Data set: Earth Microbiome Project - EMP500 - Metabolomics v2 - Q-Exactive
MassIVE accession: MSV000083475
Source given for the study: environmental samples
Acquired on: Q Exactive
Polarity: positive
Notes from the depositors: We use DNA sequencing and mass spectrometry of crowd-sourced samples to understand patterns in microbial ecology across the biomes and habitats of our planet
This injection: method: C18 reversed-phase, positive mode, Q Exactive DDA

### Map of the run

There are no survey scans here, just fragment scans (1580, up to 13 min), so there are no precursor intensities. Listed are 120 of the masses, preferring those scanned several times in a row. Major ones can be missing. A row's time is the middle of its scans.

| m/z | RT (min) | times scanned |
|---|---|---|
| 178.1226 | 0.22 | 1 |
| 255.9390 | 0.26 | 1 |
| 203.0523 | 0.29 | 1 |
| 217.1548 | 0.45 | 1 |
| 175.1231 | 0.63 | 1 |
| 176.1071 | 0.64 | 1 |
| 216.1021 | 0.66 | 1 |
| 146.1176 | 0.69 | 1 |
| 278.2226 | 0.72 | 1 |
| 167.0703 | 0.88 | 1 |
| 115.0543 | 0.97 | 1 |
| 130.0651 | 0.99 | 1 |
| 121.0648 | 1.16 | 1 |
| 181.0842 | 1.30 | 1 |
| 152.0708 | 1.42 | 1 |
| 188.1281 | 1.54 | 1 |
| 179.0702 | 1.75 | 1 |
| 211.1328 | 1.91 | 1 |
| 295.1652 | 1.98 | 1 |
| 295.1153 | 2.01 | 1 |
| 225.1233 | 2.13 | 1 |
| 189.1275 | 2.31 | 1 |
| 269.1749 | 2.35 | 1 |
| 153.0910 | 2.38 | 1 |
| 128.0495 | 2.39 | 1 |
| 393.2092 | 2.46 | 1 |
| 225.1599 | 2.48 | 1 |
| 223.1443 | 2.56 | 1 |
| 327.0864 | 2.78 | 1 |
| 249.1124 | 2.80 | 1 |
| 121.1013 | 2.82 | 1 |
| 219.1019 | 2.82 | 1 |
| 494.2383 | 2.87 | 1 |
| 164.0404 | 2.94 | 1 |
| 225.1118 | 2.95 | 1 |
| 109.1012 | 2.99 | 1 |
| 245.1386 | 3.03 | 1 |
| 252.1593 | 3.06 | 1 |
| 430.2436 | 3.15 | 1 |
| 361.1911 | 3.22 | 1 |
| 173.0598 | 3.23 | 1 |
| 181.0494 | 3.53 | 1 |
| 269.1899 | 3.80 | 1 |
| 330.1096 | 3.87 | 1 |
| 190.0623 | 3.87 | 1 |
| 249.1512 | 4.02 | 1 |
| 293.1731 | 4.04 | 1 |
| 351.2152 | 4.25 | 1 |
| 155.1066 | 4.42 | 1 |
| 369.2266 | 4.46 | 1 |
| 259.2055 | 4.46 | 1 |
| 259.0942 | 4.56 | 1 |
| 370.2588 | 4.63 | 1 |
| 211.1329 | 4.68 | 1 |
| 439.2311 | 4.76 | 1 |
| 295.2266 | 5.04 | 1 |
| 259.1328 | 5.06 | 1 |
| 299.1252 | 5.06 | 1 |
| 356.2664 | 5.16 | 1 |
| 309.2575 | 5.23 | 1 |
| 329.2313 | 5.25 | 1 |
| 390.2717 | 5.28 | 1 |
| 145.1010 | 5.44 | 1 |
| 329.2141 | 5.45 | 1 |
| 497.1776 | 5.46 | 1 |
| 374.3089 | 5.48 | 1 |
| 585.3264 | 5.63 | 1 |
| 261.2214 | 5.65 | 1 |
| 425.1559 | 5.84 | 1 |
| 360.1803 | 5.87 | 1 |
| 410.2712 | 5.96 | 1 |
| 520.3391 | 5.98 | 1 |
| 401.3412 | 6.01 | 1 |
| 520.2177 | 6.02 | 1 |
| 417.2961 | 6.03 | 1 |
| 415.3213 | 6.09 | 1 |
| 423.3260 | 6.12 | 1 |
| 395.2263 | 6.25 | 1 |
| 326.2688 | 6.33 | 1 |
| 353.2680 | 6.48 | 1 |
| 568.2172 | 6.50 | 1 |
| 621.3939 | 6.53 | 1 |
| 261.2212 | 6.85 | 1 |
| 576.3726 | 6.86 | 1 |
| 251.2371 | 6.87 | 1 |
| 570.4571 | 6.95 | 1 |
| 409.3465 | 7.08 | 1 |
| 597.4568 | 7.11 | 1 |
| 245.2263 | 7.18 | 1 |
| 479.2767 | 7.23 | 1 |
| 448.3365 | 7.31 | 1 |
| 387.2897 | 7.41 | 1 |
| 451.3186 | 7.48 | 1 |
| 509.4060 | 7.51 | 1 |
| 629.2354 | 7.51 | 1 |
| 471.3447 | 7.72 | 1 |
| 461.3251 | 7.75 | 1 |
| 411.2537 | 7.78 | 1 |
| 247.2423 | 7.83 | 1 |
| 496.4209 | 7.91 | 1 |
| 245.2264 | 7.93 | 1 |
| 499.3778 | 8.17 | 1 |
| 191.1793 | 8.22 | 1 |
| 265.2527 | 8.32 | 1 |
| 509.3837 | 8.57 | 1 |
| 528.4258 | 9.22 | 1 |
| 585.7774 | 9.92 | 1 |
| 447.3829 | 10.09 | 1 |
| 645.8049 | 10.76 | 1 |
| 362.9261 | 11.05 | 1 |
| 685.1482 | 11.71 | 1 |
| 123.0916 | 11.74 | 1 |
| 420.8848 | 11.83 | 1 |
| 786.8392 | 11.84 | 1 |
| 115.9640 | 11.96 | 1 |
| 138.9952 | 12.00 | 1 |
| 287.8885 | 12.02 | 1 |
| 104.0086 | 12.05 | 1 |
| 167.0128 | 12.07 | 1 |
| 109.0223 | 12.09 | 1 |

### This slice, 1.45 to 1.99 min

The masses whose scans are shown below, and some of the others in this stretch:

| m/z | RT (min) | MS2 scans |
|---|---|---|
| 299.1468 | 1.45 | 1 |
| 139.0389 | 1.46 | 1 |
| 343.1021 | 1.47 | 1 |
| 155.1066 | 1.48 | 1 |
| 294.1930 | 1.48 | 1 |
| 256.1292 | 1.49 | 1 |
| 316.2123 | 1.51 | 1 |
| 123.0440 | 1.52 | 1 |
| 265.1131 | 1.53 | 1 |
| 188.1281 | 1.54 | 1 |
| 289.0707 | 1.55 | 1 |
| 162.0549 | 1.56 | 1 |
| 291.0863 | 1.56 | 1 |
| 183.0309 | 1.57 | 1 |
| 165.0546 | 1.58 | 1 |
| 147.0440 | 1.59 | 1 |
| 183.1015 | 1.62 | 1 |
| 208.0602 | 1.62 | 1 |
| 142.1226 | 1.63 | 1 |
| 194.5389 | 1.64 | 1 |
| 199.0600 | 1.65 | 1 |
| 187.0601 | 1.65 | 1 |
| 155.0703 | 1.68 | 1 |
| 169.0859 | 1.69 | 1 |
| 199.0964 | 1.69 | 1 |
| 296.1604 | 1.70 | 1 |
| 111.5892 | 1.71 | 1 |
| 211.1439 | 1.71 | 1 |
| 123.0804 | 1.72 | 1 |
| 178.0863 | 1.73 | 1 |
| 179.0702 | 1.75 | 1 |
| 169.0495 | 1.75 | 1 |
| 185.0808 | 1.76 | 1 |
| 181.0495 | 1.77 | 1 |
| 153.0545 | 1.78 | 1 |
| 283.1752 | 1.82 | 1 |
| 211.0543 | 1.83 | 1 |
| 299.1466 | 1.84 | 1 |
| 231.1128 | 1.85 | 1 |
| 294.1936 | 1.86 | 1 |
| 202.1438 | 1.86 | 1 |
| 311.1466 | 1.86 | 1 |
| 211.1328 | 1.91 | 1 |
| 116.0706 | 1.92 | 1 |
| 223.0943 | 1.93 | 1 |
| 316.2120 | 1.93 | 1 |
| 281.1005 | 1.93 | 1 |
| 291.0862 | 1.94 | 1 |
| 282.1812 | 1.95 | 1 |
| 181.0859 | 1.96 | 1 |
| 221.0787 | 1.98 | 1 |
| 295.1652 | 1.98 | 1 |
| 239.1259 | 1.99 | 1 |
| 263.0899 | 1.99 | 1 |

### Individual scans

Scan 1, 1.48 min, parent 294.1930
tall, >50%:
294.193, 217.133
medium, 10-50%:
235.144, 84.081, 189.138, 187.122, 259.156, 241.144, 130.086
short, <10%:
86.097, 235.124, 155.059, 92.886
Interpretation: Losses from the precursor: H2O + NH3 to 259.156. Low-mass fragments fit 130.086 C6H12NO2+, 86.097 C5H12N+, 84.081 C5H10N+. Often a marker: 84.081 (lysine or pipecolate immonium); isomers are possible. Formula: undetermined. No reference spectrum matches.

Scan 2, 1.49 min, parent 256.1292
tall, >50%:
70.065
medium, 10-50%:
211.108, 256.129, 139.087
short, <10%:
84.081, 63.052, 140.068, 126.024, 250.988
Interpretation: The ion is C11H18N3O4+.
Fragment ions: 256.129 C11H18N3O4+ (precursor); 211.108 C10H15N2O3+ (CH3NO lost); 139.087 C7H11N2O+ (C4H7NO3 lost); 84.081 C5H10N+ (C6H8N2O4 lost); 70.065 C4H8N+ (C7H10N2O4 lost)

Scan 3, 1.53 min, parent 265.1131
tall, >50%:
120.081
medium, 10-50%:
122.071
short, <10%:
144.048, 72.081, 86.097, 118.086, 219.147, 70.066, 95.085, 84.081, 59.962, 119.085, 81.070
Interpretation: [M]+ of C12H17N4OS, probably Thiamine, Cc1ncc(C[n+]2csc(CCO)c2C)c(N)n1. Class: Diazines.
Candidates for C12H17N4OS [M]+, with the chance of each: Thiamine, Cc1ncc(C[n+]2csc(CCO)c2C)c(N)n1 (0.82); something else (0.18)
Fragment ions: 144.048 C6H10NOS+ (C6H7N3 lost); 122.071 C6H8N3+ (piece *Cc1cnc(C)nc1N); 120.081 C8H10N+ (C4H7N3OS lost); 72.081 C4H10N+ (C8H7N3OS lost)

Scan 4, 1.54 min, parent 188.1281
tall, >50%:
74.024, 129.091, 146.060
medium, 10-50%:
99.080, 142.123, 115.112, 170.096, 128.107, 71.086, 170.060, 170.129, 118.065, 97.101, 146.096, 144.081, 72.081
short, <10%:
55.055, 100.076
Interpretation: C9H18NO3+; most likely C9H17NO3 as [M+H]+. No structure assigned.
Candidates for C9H17NO3 [M+H]+, with the chance of each: 2-amino-4-oxononanoic acid, CCCCCC(=O)CC(N)C(=O)O (0.45); something else (0.55)
Fragment ions: 142.123 C8H16NO+ (CH2O2 lost); 129.091 C7H13O2+ (C2H5NO lost); 128.107 C7H14NO+ (C2H4O2 lost); 118.065 C8H8N+; 115.112 C7H15O+ (C2H3NO2 lost); 100.076 C5H10NO+ (C4H8O2 lost); 99.080 C6H11O+ (C3H7NO2 lost); 97.101 C7H13+ (C2H5NO3 lost); 74.024 C2H4NO2+ (C7H14O lost); 72.081 C4H10N+ (C5H8O3 lost); 71.086 C5H11+ (C4H7NO3 lost); 55.055 C4H7+ (C5H11NO3 lost)

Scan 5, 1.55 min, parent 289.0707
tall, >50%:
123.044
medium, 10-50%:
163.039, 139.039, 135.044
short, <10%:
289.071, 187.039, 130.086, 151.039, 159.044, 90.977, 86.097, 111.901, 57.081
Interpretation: C15H13O6+; most likely C15H12O6 as [M+H]+. No structure assigned.
Candidates, with the chance of each: O=C1Cc2c(O)cc(O)cc2OC1c1ccc(O)c(O)c1 as [M+H]+ (0.11); Leucocyanidin, Oc1cc(O)c2c(c1)OC(c1ccc(O)c(O)c1)C(O)C2O as [M+H-H2O]+ (0.06); something else (0.83)
Fragment ions: 289.071 C15H13O6+ (precursor); 187.039 C11H7O3+ (C4H6O3 lost); 163.039 C9H7O3+ (C6H6O3 lost); 159.044 C10H7O2+ (C5H6O4 lost); 151.039 C8H7O3+ (C7H6O3 lost); 139.039 C7H7O3+ (C8H6O3 lost); 135.044 C8H7O2+ (C7H6O4 lost); 123.044 C7H7O2+ (C8H6O4 lost)

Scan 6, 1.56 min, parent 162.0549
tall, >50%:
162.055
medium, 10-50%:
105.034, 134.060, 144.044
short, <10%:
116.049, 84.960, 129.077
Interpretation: The ion is C9H8NO2+.
Fragment ions: 162.055 C9H8NO2+ (precursor); 144.044 C9H6NO+ (H2O lost); 134.060 C8H8NO+ (CO lost); 116.049 C8H6N+ (CH2O2 lost); 105.034 C7H5O+ (C2H3NO lost)

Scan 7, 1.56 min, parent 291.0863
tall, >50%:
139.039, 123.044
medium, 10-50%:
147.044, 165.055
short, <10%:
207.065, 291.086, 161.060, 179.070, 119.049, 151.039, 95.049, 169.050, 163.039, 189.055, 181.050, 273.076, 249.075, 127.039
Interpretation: [M+H]+, C15H14O6, Oc1cc(O)c2c(c1)OC(c1ccc(O)c(O)c1)C(O)C2, epicatechin [level 2] The spectrum does not separate it from 3`,4,4`,5,7-Pentahydroxyflavan (Oc1cc(O)c2c(c1)OC(c1ccc(O)c(O)c1)CC2O).
Fragment ions: 291.086 C15H15O6+ (precursor); 273.076 C15H13O5+ (H2O lost); 249.075 C13H13O5+ (C2H2O lost); 207.065 C11H11O4+ (C4H4O2 lost); 189.055 C11H9O3+ (C4H6O3 lost); 181.050 C9H9O4+ (C6H6O2 lost); 179.070 C10H11O3+ (C5H4O3 lost); 169.050 C8H9O4+ (C7H6O2 lost); 165.055 C9H9O3+ (C6H6O3 lost); 163.039 C9H7O3+ (C6H8O3 lost); 161.060 C10H9O2+ (C5H6O4 lost); 151.039 C8H7O3+ (C7H8O3 lost); 147.044 C9H7O2+ (C6H8O4 lost); 139.039 C7H7O3+ (C8H8O3 lost); 123.044 C7H7O2+ (C8H8O4 lost); 119.049 C8H7O+ (C7H8O5 lost); 95.049 C6H7O+ (C9H8O5 lost)

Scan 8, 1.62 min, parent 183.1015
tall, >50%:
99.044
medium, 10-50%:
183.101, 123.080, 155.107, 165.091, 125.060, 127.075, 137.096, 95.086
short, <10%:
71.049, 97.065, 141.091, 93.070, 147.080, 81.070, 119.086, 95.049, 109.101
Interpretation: C10H15O3+; most likely C10H14O3 as [M+H]+. No structure assigned.
Fragment ions: 183.101 C10H15O3+ (precursor); 165.091 C10H13O2+ (H2O lost); 155.107 C9H15O2+ (CO lost); 147.080 C10H11O+ (2 H2O lost); 141.091 C8H13O2+ (C2H2O lost); 137.096 C9H13O+ (CH2O2 lost); 127.075 C7H11O2+ (C3H4O lost); 125.060 C7H9O2+ (C3H6O lost); 123.080 C8H11O+ (C2H4O2 lost); 119.086 C9H11+ (CH2O2 + H2O lost); 99.044 C5H7O2+ (C5H8O lost); 97.065 C6H9O+ (C4H6O2 lost); 95.086 C7H11+ (C3H4O3 lost); 95.049 C6H7O+ (C4H8O2 lost); 93.070 C7H9+ (C3H6O3 lost); 81.070 C6H9+ (C4H6O3 lost); 71.049 C4H7O+ (C6H8O2 lost)

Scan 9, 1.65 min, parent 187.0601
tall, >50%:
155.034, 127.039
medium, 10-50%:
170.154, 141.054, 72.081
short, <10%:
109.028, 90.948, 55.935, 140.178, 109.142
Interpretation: C8H11O5+; most likely C8H10O5 as [M+H]+. No structure assigned.
Candidates for C8H10O5 [M+H]+, with the chance of each: 5,6-dimethoxybenzene-1,2,4-triol, COc1c(O)cc(O)c(O)c1OC (0.08); 3,6-dimethoxybenzene-1,2,4-triol, COc1cc(O)c(OC)c(O)c1O (in silico) (0.07); 2,4-dimethoxybenzene-1,3,5-triol, COc1c(O)cc(O)c(OC)c1O (0.04); 4R-Talactone B, COC(=O)CC1=C(O)C(=O)OC1C (0.04); something else (0.77)
Fragment ions: 155.034 C7H7O4+ (CH4O lost); 141.054 C7H9O3+ (CH2O2 lost); 127.039 C6H7O3+ (C2H4O2 lost); 109.028 C6H5O2+ (C2H6O3 lost)

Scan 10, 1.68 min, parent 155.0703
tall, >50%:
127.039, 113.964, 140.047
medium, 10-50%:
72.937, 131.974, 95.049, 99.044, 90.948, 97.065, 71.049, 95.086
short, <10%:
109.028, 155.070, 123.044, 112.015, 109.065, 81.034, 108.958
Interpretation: The ion is C8H11O3+. May be an in-source fragment.
Fragment ions: 155.070 C8H11O3+ (precursor); 140.047 C7H8O3+•; 127.039 C6H7O3+ (C2H4 lost); 123.044 C7H7O2+ (CH4O lost); 109.065 C7H9O+ (CH2O2 lost); 109.028 C6H5O2+ (C2H6O lost); 99.044 C5H7O2+ (C3H4O lost); 97.065 C6H9O+ (C2H2O2 lost); 95.049 C6H7O+ (C2H4O2 lost); 81.034 C5H5O+ (C3H6O2 lost); 71.049 C4H7O+ (C4H4O2 lost)

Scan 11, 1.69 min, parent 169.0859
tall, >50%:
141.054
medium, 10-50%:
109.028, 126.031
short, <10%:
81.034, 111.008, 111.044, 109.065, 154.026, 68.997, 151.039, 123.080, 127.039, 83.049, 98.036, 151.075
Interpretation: C9H13O3+; most likely C9H12O3 as [M+H]+. No structure assigned.
Fragment ions: 141.054 C7H9O3+ (C2H4 lost); 126.031 C6H6O3+•; 111.008 C5H3O3+ (C4H10 lost); 109.028 C6H5O2+ (C3H8O lost); 81.034 C5H5O+ (C4H8O2 lost)

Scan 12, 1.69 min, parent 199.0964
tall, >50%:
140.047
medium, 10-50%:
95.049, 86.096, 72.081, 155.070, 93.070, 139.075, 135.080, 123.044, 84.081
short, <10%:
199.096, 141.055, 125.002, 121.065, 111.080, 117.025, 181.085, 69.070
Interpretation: C10H15O4+ fits the precursor's mass; [M+H]+ of C10H14O4. Structure not assigned.
Fragment ions: 199.096 C10H15O4+ (precursor); 155.070 C8H11O3+ (C2H4O lost); 141.055 C7H9O3+ (C3H6O lost); 140.047 C7H8O3+•; 139.075 C8H11O2+ (C2H4O2 lost); 135.080 C9H11O+ (CH2O2 + H2O lost); 123.044 C7H7O2+ (C3H8O2 lost); 121.065 C8H9O+ (C2H6O3 lost); 111.080 C7H11O+ (C3H4O3 lost); 95.049 C6H7O+ (C4H8O3 lost); 93.070 C7H9+ (C3H6O4 lost); 69.070 C5H9+ (C5H6O4 lost)

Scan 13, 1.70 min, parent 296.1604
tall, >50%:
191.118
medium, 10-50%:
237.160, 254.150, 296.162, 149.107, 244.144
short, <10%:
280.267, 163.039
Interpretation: The ion is C14H22N3O4+.
Fragment ions: 296.162 C14H22N3O4+ (precursor); 254.150 C12H20N3O3+ (C2H2O lost); 237.160 C13H21N2O2+ (CHNO2 lost); 191.118 C11H15N2O+ (C3H7NO3 lost); 163.039 C9H7O3+ (C5H15N3O lost); 149.107 C9H13N2+ (C5H9NO4 lost)

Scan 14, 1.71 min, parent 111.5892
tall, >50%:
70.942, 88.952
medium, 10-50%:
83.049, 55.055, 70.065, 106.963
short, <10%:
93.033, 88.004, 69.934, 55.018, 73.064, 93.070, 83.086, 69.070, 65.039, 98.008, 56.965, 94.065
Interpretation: Formula: undetermined. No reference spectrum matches.

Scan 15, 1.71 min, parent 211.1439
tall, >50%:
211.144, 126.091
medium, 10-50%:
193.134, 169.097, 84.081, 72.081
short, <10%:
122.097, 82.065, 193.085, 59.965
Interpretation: C11H19N2O2+; most likely C11H18N2O2 as [M+H]+. No structure assigned.
Fragment ions: 211.144 C11H19N2O2+ (precursor); 193.134 C11H17N2O+ (H2O lost); 169.097 C8H13N2O2+ (C3H6 lost); 126.091 C7H12NO+ (C4H7NO lost); 122.097 C8H12N+ (C3H7NO2 lost); 84.081 C5H10N+ (C6H9NO2 lost); 82.065 C5H8N+ (C6H11NO2 lost); 72.081 C4H10N+ (C7H9NO2 lost)

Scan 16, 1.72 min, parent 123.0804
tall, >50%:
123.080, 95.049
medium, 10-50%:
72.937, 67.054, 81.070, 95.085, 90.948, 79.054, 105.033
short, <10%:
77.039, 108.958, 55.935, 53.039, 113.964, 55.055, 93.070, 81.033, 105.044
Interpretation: The ion is C8H11O+.
Fragment ions: 123.080 C8H11O+ (precursor); 95.085 C7H11+ (CO lost); 95.049 C6H7O+ (C2H4 lost); 93.070 C7H9+ (CH2O lost); 81.070 C6H9+ (C2H2O lost); 81.033 C5H5O+ (C3H6 lost); 79.054 C6H7+ (C2H4O lost); 77.039 C6H5+ (C2H6O lost); 67.054 C5H7+ (C3H4O lost); 55.055 C4H7+ (C4H4O lost); 53.039 C4H5+ (C4H6O lost)

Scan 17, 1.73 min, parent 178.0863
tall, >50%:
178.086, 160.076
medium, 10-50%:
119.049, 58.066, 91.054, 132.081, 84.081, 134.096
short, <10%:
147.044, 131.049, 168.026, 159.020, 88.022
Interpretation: The ion is C10H12NO2+.
Fragment ions: 178.086 C10H12NO2+ (precursor); 160.076 C10H10NO+ (H2O lost); 147.044 C9H7O2+ (CH5N lost); 134.096 C9H12N+ (CO2 lost); 132.081 C9H10N+ (CH2O2 lost); 131.049 C9H7O+ (CH5NO lost); 119.049 C8H7O+ (C2H5NO lost); 91.054 C7H7+ (C3H5NO2 lost); 58.066 C3H8N+ (C7H4O2 lost)

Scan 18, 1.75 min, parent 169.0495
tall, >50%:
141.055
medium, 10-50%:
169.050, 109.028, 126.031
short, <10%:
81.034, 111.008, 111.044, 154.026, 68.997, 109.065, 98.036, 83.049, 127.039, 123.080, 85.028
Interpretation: C8H9O4+; most likely C8H8O4 as [M+H]+. No structure assigned.
Fragment ions: 169.050 C8H9O4+ (precursor); 141.055 C7H9O3+ (CO lost); 126.031 C6H6O3+•; 111.008 C5H3O3+ (C3H6O lost); 109.028 C6H5O2+ (C2H4O2 lost); 81.034 C5H5O+ (C3H4O3 lost)

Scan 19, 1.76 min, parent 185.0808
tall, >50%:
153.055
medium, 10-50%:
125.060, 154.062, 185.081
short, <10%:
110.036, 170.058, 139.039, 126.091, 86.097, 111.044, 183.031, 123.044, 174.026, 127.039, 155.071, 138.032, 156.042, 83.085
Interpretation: [M+H]+ of 3,4,5-Trimethoxyphenol (C9H12O4); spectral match. COc1cc(O)cc(OC)c1OC. (Phenols).
Fragment ions: 185.081 C9H13O4+ (precursor); 155.071 C8H11O3+ (CH2O lost); 154.062 C8H10O3+•; 153.055 C8H9O3+ (CH4O lost); 139.039 C7H7O3+ (C2H6O lost); 127.039 C6H7O3+ (C3H6O lost); 125.060 C7H9O2+ (C2H4O2 lost); 123.044 C7H7O2+ (C2H6O2 lost); 111.044 C6H7O2+ (C3H6O2 lost)

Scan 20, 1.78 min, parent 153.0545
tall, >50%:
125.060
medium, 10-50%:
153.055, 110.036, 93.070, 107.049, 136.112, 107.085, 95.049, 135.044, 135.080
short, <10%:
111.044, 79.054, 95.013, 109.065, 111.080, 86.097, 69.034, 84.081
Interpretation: The ion is C8H9O3+. May be an in-source fragment.
Fragment ions: 153.055 C8H9O3+ (precursor); 135.044 C8H7O2+ (H2O lost); 125.060 C7H9O2+ (CO lost); 111.044 C6H7O2+ (C2H2O lost); 110.036 C6H6O2+•; 109.065 C7H9O+ (CO2 lost); 107.049 C7H7O+ (CH2O2 lost); 95.049 C6H7O+ (C2H2O2 lost); 95.013 C5H3O2+ (C3H6O lost); 79.054 C6H7+ (C2H2O3 lost); 69.034 C4H5O+ (C4H4O2 lost)

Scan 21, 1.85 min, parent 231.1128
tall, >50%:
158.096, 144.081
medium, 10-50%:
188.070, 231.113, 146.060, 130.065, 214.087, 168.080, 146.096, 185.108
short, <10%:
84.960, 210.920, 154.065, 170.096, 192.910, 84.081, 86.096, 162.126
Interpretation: Level 3: C13H14N2O2 | [M+H]+ | Tetrahydroharman-3-carboxylic acid or isomer | CC1NC(C(=O)O)Cc2c1[nH]c1ccccc21.
Fragment ions: 231.113 C13H15N2O2+ (precursor); 214.087 C13H12NO2+ (NH3 lost); 188.070 C11H10NO2+ (C2H5N lost); 185.108 C12H13N2+ (CH2O2 lost); 170.096 C12H12N+ (CH3NO2 lost); 168.080 C12H10N+ (CH5NO2 lost); 158.096 C11H12N+ (C2H3NO2 lost); 154.065 C11H8N+ (C2H7NO2 lost); 146.060 C9H8NO+ (C4H7NO lost); 144.081 C10H10N+ (C3H5NO2 lost); 130.065 C9H8N+ (C4H7NO2 lost)

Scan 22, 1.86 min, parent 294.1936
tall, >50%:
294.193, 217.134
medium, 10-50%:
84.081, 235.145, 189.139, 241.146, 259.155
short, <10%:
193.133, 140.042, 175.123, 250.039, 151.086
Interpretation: Low-mass fragments fit 151.086 C8H11N2O+, 84.081 C5H10N+. Often a marker: 84.081 (lysine or pipecolate immonium); isomers are possible. Formula: undetermined. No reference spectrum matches.

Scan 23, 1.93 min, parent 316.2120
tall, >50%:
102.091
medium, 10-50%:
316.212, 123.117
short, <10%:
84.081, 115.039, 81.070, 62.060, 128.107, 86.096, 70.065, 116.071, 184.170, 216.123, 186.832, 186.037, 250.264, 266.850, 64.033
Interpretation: C16H30NO5+; most likely C16H29NO5 as [M+H]+. No structure assigned. Class: Fatty Acyls.
Candidates for C16H29NO5 [M+H]+, with the chance of each: COC(=O)CCC(=O)OCCN1C(C)(C)CC(O)CC1(C)C (0.10); CC1(C)CC(OC(=O)CCCC(=O)O)CC(C)(C)N1CCO (in silico) (0.04); COC(=O)CCC(=O)OC1CC(C)(C)N(CCO)C(C)(C)C1 (in silico) (0.04); something else (0.82)
Fragment ions: 316.212 C16H30NO5+ (precursor); 123.117 C9H15+ (C7H15NO5 lost); 115.039 C5H7O3+; 102.091 C5H12NO+; 84.081 C5H10N+; 81.070 C6H9+; 62.060 C2H8NO+

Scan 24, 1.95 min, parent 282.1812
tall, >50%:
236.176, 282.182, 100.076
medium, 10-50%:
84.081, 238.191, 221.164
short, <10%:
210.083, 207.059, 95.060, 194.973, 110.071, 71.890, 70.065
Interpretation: C14H24N3O3+; most likely C14H23N3O3 as [M+H]+. No structure assigned.
Fragment ions: 282.182 C14H24N3O3+ (precursor); 238.191 C13H24N3O+ (CO2 lost); 236.176 C13H22N3O+ (CH2O2 lost); 110.071 C5H8N3+ (C9H16O3 lost); 100.076 C5H10NO+ (C9H14N2O2 lost); 95.060 C5H7N2+ (C9H17NO3 lost); 84.081 C5H10N+ (C9H14N2O3 lost); 70.065 C4H8N+

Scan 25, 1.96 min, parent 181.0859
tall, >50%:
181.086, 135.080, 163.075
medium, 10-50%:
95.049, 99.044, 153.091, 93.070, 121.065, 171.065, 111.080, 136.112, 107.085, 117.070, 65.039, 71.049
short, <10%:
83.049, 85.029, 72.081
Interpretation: The ion is C10H13O3+.
Fragment ions: 181.086 C10H13O3+ (precursor); 163.075 C10H11O2+ (H2O lost); 153.091 C9H13O2+ (CO lost); 135.080 C9H11O+ (CH2O2 lost); 121.065 C8H9O+ (C2H4O2 lost); 117.070 C9H9+ (CH2O2 + H2O lost); 111.080 C7H11O+ (C3H2O2 lost); 107.085 C8H11+ (C2H2O3 lost); 99.044 C5H7O2+ (C5H6O lost); 95.049 C6H7O+ (C4H6O2 lost); 93.070 C7H9+ (C3H4O3 lost); 85.029 C4H5O2+ (C6H8O lost); 83.049 C5H7O+ (C5H6O2 lost); 71.049 C4H7O+ (C6H6O2 lost); 65.039 C5H5+ (C5H8O3 lost)

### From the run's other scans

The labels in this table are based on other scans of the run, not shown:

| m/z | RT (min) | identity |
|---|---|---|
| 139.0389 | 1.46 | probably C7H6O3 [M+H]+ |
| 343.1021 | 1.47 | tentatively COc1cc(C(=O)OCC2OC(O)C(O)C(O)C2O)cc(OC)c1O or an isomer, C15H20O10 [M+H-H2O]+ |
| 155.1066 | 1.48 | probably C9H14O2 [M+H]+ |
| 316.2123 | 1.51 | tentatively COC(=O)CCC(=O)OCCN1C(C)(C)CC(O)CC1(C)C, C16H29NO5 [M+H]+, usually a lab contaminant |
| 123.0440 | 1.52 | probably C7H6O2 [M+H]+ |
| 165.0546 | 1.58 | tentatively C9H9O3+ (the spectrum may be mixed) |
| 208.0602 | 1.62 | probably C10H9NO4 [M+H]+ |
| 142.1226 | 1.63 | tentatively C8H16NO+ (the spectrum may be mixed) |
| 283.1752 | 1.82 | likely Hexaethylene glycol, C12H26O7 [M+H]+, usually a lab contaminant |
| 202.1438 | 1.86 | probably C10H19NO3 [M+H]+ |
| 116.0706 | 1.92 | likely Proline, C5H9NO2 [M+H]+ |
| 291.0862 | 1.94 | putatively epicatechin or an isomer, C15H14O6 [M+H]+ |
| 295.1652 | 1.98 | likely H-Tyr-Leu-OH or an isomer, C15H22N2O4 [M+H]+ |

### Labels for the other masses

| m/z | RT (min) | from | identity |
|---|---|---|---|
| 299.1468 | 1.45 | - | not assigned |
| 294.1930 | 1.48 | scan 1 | not assigned |
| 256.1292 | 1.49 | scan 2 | C11H18N3O4+ |
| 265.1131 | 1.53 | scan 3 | likely Thiamine, C12H17N4OS [M]+ |
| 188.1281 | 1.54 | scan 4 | probably C9H17NO3 [M+H]+ |
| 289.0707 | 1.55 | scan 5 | probably C15H12O6 [M+H]+ |
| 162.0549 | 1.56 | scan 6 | C9H8NO2+ |
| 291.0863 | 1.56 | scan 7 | putatively epicatechin or an isomer, C15H14O6 [M+H]+ |
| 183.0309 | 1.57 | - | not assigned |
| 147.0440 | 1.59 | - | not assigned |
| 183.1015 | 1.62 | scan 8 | probably C10H14O3 [M+H]+ |
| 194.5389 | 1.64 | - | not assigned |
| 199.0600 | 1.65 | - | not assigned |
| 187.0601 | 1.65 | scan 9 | probably C8H10O5 [M+H]+ |
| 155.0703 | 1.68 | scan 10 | C8H11O3+ |
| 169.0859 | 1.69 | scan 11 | probably C9H12O3 [M+H]+ |
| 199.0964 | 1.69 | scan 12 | probably C10H14O4 [M+H]+ |
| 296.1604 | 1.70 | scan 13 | C14H22N3O4+ |
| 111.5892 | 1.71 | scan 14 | not assigned |
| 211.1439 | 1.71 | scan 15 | probably C11H18N2O2 [M+H]+ |
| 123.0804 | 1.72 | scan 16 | C8H11O+ |
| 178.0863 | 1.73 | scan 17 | C10H12NO2+ |
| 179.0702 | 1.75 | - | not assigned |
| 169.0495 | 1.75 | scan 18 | probably C8H8O4 [M+H]+ |
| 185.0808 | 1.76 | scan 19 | putatively 3,4,5-Trimethoxyphenol, C9H12O4 [M+H]+ |
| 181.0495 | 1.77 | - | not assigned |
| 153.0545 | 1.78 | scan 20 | C8H9O3+ |
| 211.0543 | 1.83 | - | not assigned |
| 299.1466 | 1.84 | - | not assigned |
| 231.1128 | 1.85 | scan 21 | tentatively Tetrahydroharman-3-carboxylic acid or an isomer, C13H14N2O2 [M+H]+ |
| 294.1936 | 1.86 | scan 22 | not assigned |
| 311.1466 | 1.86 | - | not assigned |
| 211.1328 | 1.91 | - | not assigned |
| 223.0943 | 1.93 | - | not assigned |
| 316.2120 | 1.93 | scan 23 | probably C16H29NO5 [M+H]+ |
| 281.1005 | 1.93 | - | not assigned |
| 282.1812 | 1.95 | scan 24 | probably C14H23N3O3 [M+H]+ |
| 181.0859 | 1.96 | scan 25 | C10H13O3+ |
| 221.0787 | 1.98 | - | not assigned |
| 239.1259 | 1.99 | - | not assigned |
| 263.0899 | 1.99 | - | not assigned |